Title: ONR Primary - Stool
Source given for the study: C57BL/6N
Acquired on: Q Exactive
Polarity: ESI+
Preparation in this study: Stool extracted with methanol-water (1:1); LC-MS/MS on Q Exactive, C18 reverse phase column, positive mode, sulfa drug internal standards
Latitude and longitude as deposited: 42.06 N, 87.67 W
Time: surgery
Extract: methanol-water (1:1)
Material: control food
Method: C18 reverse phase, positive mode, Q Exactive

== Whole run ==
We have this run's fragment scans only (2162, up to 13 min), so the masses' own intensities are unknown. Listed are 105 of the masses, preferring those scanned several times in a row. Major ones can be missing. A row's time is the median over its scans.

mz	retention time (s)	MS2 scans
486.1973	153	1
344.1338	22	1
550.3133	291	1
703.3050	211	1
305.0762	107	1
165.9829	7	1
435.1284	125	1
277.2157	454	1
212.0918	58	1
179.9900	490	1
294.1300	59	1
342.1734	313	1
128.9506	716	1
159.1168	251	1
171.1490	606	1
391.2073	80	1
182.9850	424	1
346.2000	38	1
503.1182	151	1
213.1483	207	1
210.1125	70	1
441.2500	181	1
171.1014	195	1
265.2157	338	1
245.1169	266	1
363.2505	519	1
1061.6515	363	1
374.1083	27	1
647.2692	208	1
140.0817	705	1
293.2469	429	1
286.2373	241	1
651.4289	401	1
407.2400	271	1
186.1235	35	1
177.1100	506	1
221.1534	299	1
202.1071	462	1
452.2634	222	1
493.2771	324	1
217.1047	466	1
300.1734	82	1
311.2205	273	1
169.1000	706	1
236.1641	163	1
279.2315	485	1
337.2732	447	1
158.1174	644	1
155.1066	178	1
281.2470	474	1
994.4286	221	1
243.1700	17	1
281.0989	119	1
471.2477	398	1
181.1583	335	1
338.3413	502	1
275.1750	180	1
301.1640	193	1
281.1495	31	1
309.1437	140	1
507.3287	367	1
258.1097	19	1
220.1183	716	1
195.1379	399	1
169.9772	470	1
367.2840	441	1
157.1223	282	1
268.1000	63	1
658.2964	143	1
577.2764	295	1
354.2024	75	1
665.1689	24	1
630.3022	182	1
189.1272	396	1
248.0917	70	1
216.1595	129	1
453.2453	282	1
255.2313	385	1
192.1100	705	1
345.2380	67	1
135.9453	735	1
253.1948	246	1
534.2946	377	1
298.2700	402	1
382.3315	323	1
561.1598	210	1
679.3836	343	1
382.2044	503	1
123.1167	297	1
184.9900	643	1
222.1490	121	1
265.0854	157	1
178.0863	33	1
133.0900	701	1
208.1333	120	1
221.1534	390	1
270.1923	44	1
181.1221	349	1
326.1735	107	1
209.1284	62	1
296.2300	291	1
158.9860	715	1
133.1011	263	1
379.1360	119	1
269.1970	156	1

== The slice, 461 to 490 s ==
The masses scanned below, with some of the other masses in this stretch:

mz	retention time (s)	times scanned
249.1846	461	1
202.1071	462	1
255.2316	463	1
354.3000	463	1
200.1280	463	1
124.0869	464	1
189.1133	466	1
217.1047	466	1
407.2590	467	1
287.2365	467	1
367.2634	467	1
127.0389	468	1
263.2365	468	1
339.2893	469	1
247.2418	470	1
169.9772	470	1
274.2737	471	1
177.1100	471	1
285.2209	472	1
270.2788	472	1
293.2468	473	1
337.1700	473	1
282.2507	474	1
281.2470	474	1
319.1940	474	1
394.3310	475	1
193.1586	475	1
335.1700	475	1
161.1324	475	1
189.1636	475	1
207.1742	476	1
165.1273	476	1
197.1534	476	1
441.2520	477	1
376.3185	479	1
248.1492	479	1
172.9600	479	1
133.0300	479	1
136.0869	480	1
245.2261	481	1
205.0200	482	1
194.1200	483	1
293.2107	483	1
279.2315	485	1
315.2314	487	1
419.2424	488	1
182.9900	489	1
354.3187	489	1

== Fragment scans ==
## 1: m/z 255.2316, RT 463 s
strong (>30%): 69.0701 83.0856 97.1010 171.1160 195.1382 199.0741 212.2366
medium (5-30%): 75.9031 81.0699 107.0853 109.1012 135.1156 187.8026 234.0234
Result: C16H31O2+; most likely C16H30O2 as [M+H]+. No structure assigned. Estimated probability 0.80.
Fragment ions: 69.0701 C5H9+; 81.0699 C6H9+; 83.0856 C6H11+; 97.1010 C7H13+; 107.0853 C8H11+; 109.1012 C8H13+

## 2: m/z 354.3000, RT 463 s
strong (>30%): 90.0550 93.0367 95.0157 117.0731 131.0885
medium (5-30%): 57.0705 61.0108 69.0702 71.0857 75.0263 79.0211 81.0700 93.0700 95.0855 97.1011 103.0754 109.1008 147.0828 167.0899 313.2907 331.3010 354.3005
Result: C21H40NO3+; most likely C21H39NO3 as [M+H]+. No structure assigned. Some main peaks are unassigned, so the spectrum may be mixed.

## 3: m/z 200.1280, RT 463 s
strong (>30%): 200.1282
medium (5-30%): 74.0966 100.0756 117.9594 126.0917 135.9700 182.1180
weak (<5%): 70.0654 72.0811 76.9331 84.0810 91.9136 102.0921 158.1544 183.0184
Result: The ion is C10H18NO3+. Estimated probability 1.00.
Fragment ions: 70.0654 C4H8N+; 72.0811 C4H10N+; 74.0966 C4H12N+; 84.0810 C5H10N+; 100.0756 C5H10NO+; 102.0921 C5H12NO+; 126.0917 C7H12NO+; 182.1180 C10H16NO2+; 200.1282 C10H18NO3+ (precursor)

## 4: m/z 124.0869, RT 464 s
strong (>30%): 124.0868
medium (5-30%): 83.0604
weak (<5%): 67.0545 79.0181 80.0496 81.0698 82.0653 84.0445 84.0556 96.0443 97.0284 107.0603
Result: The ion is C6H10N3+. Estimated probability 1.00. Class: Diazines.
Fragment ions: 67.0545 C5H7+; 80.0496 C5H6N+; 82.0653 C5H8N+; 83.0604 C4H7N2+; 84.0556 C3H6N3+; 107.0603 C6H7N2+; 124.0868 C6H10N3+ (precursor)

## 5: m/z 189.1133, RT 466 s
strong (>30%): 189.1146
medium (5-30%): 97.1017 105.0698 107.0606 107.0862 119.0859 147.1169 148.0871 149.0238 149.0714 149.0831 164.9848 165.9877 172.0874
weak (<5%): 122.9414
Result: The ion is C10H13N4+. Estimated probability 1.00.
Fragment ions: 105.0698 C8H9+; 107.0606 C6H7N2+; 107.0862 C8H11+; 148.0871 C8H10N3+; 149.0831 C7H9N4+; 172.0874 C10H10N3+; 189.1146 C10H13N4+ (precursor)

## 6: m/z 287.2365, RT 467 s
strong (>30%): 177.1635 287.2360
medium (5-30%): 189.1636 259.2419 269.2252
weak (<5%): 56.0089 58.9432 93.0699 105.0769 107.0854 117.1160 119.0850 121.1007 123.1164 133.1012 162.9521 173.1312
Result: The ion is C20H31O+. Estimated probability 0.99.
Fragment ions: 93.0699 C7H9+; 107.0854 C8H11+; 119.0850 C9H11+; 121.1007 C9H13+; 123.1164 C9H15+; 133.1012 C10H13+; 177.1635 C13H21+; 189.1636 C14H21+; 259.2419 C19H31+; 269.2252 C20H29+; 287.2360 C20H31O+ (precursor)

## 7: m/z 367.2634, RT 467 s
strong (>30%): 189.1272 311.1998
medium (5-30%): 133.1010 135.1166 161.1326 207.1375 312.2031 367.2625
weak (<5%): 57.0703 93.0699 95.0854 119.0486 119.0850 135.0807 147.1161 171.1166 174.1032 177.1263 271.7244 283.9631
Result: Ion formula probably C25H35O2+. Estimated probability 0.79.
Fragment ions: 57.0703 C4H9+; 133.1010 C10H13+; 135.1166 C10H15+; 161.1326 C12H17+; 189.1272 C13H17O+; 207.1375 C13H19O2+; 311.1998 C21H27O2+; 367.2625 C25H35O2+ (precursor)

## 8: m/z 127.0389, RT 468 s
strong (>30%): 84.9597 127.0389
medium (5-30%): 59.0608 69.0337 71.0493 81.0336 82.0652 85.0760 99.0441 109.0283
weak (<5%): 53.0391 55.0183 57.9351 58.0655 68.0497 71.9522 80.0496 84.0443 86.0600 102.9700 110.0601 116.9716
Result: The ion is C6H7O3+.

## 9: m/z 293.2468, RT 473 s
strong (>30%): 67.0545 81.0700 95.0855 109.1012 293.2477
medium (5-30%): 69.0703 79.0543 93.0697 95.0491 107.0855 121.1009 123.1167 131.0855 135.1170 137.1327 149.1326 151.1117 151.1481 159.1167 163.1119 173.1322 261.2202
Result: A weak lead: FA 18:3 methyl ester, C19H32O2, [M+H]+. Estimated probability 0.84.
Fragment ions: 67.0545 C5H7+; 69.0703 C5H9+; 79.0543 C6H7+; 81.0700 C6H9+; 93.0697 C7H9+; 95.0491 C6H7O+; 95.0855 C7H11+; 107.0855 C8H11+; 109.1012 C8H13+; 121.1009 C9H13+; 123.1167 C9H15+; 131.0855 C10H11+; 135.1170 C10H15+; 137.1327 C10H17+; 149.1326 C11H17+; 151.1117 C10H15O+; 151.1481 C11H19+; 159.1167 C12H15+; 163.1119 C11H15O+; 261.2202 C18H29O+; 293.2477 C19H33O2+ (precursor)

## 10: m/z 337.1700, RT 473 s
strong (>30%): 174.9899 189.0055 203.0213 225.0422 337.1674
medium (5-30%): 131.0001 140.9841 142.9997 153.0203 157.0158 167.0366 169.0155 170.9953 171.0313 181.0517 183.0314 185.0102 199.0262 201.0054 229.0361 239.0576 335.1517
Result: Likely nickel adduct ion: NiC15H35O2S+. Estimated probability 0.66.

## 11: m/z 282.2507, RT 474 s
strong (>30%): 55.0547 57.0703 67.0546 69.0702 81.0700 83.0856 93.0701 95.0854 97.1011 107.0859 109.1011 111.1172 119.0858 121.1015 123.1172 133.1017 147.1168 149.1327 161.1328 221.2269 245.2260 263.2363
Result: Low-mass fragments fit 81.0700 C6H9+, 69.0702 C5H9+, 67.0546 C5H7+, 57.0703 C4H9+, 55.0547 C4H7+.

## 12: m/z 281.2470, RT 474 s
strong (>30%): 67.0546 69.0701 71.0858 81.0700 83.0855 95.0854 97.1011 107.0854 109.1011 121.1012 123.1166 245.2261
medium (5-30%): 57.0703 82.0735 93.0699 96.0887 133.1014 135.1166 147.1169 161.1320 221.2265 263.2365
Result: The ion is C18H33O2+. Estimated probability 1.00. Class: Fatty Acyls.
Fragment ions: 57.0703 C4H9+; 67.0546 C5H7+; 69.0701 C5H9+; 71.0858 C5H11+; 81.0700 C6H9+; 83.0855 C6H11+; 93.0699 C7H9+; 95.0854 C7H11+; 97.1011 C7H13+; 107.0854 C8H11+; 109.1011 C8H13+; 121.1012 C9H13+; 123.1166 C9H15+; 133.1014 C10H13+; 135.1166 C10H15+; 147.1169 C11H15+; 221.2265 C16H29+; 245.2261 C18H29+; 263.2365 C18H31O+

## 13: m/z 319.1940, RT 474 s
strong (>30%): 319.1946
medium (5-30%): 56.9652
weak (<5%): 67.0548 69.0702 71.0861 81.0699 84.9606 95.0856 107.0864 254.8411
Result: Likely calcium adduct ion: CaC18H31O2+. This scan alone may not settle the call. Estimated probability 0.74.

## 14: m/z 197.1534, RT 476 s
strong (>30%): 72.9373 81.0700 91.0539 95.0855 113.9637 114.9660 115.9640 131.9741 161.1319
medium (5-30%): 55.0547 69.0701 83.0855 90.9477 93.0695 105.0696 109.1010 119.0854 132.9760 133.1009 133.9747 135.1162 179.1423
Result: The ion is C12H21O2+. This scan alone may not settle the call. Some main peaks are unassigned, so the spectrum may be mixed.

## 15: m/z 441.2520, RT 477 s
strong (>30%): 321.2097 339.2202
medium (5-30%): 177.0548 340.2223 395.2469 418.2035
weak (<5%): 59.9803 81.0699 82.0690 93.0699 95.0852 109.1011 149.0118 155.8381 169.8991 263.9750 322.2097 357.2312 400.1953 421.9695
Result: Neutral losses: CH2O2 to 395.2469. Candidate ion formulas, none certain: C21H37N4O4S+ 0.15.

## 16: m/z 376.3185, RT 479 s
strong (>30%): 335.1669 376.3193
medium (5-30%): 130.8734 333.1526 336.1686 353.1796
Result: The ion is C22H43NNaO2+. This ion alone may not settle the call. Some main peaks are unassigned, so the spectrum may be mixed.

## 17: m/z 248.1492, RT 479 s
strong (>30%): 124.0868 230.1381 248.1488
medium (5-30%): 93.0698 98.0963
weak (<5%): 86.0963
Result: Ion formula probably C11H22NO5+. The call may need more than this one scan. Estimated probability 0.61.
Fragment ions: 86.0963 C5H12N+; 93.0698 C7H9+; 98.0963 C6H12N+; 230.1381 C11H20NO4+; 248.1488 C11H22NO5+ (precursor)
Possible structures for C11H21NO5 [M+H]+ (probability): OCC1OC(O)(CN2CCCCC2)C(O)C1O 0.15; 2-(piperidin-1-ylmethyl)oxane-2,3,4,5-tetrol, OC1COC(O)(CN2CCCCC2)C(O)C1O 0.07; OCC1(O)OC(CN2CCCCC2)C(O)C1O 0.03; not listed 0.75

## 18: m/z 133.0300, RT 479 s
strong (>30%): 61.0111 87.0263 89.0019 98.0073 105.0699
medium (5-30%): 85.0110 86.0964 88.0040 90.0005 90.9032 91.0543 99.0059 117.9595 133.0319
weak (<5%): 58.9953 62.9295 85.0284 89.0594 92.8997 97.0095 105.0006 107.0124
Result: No confident match or formula.

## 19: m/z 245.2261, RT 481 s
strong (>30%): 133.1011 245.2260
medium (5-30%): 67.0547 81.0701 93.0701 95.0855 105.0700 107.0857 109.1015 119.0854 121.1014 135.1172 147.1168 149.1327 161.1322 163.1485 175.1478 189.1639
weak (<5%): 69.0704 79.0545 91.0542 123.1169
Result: The ion is C18H29+. Estimated probability 1.00.
Fragment ions: 67.0547 C5H7+; 69.0704 C5H9+; 79.0545 C6H7+; 81.0701 C6H9+; 91.0542 C7H7+; 93.0701 C7H9+; 95.0855 C7H11+; 105.0700 C8H9+; 107.0857 C8H11+; 109.1015 C8H13+; 119.0854 C9H11+; 121.1014 C9H13+; 123.1169 C9H15+; 133.1011 C10H13+; 135.1172 C10H15+; 147.1168 C11H15+; 149.1327 C11H17+; 161.1322 C12H17+; 163.1485 C12H19+; 175.1478 C13H19+; 189.1639 C14H21+; 245.2260 C18H29+ (precursor)

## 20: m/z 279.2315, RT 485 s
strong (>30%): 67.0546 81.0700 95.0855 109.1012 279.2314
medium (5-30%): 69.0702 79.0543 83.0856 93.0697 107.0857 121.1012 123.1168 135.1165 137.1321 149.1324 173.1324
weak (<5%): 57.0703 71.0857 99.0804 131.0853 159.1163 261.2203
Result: The ion is C18H31O2+. Estimated probability 1.00. Class: Fatty Acyls.
Fragment ions: 57.0703 C4H9+; 67.0546 C5H7+; 69.0702 C5H9+; 71.0857 C5H11+; 79.0543 C6H7+; 81.0700 C6H9+; 83.0856 C6H11+; 93.0697 C7H9+; 95.0855 C7H11+; 99.0804 C6H11O+; 107.0857 C8H11+; 109.1012 C8H13+; 121.1012 C9H13+; 123.1168 C9H15+; 131.0853 C10H11+; 135.1165 C10H15+; 137.1321 C10H17+; 149.1324 C11H17+; 261.2203 C18H29O+; 279.2314 C18H31O2+ (precursor)

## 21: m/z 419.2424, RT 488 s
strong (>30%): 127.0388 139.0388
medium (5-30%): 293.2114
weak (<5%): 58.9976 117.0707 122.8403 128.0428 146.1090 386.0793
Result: Ion formula probably C24H35O6+. Estimated probability 0.83.
Fragment ions: 127.0388 C6H7O3+; 139.0388 C7H7O3+; 293.2114 C18H29O3+

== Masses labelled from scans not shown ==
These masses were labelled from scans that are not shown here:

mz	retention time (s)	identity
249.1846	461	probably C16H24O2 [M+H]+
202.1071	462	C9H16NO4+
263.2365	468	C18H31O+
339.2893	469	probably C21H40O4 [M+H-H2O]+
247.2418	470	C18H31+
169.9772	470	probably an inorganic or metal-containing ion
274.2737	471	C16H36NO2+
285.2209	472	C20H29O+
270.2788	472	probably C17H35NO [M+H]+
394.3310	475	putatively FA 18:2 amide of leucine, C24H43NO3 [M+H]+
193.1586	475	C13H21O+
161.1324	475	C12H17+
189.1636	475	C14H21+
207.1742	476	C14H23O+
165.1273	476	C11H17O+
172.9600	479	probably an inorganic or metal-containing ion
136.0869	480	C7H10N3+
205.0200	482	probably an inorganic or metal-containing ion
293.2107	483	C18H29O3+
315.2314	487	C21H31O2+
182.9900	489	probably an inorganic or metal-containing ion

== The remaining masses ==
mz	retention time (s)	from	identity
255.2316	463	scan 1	probably C16H30O2 [M+H]+
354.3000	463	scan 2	probably C21H39NO3 [M+H]+ (the spectrum may be mixed)
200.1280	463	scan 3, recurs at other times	C10H18NO3+ (perhaps background, or a peak's tail)
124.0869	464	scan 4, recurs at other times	C6H10N3+ (perhaps background, or a peak's tail)
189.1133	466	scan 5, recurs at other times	C10H13N4+ (perhaps background, or a peak's tail)
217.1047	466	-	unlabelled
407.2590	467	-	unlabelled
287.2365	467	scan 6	C20H31O+
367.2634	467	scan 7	tentatively C25H35O2+
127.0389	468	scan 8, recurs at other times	probably C6H7O3+ (perhaps background, or a peak's tail)
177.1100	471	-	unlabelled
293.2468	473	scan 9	tentatively FA 18:3 methyl ester, C19H32O2 [M+H]+
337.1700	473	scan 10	probably a nickel adduct ion
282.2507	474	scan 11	unlabelled
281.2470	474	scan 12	C18H33O2+
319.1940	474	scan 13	probably a calcium adduct ion
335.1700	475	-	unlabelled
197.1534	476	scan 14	probably C12H21O2+ (the spectrum may be mixed)
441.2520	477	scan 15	unlabelled
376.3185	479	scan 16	probably C22H43NNaO2+ (the spectrum may be mixed)
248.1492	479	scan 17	tentatively C11H22NO5+
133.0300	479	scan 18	unlabelled
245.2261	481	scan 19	C18H29+
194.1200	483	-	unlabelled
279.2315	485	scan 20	C18H31O2+
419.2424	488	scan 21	tentatively C24H35O6+
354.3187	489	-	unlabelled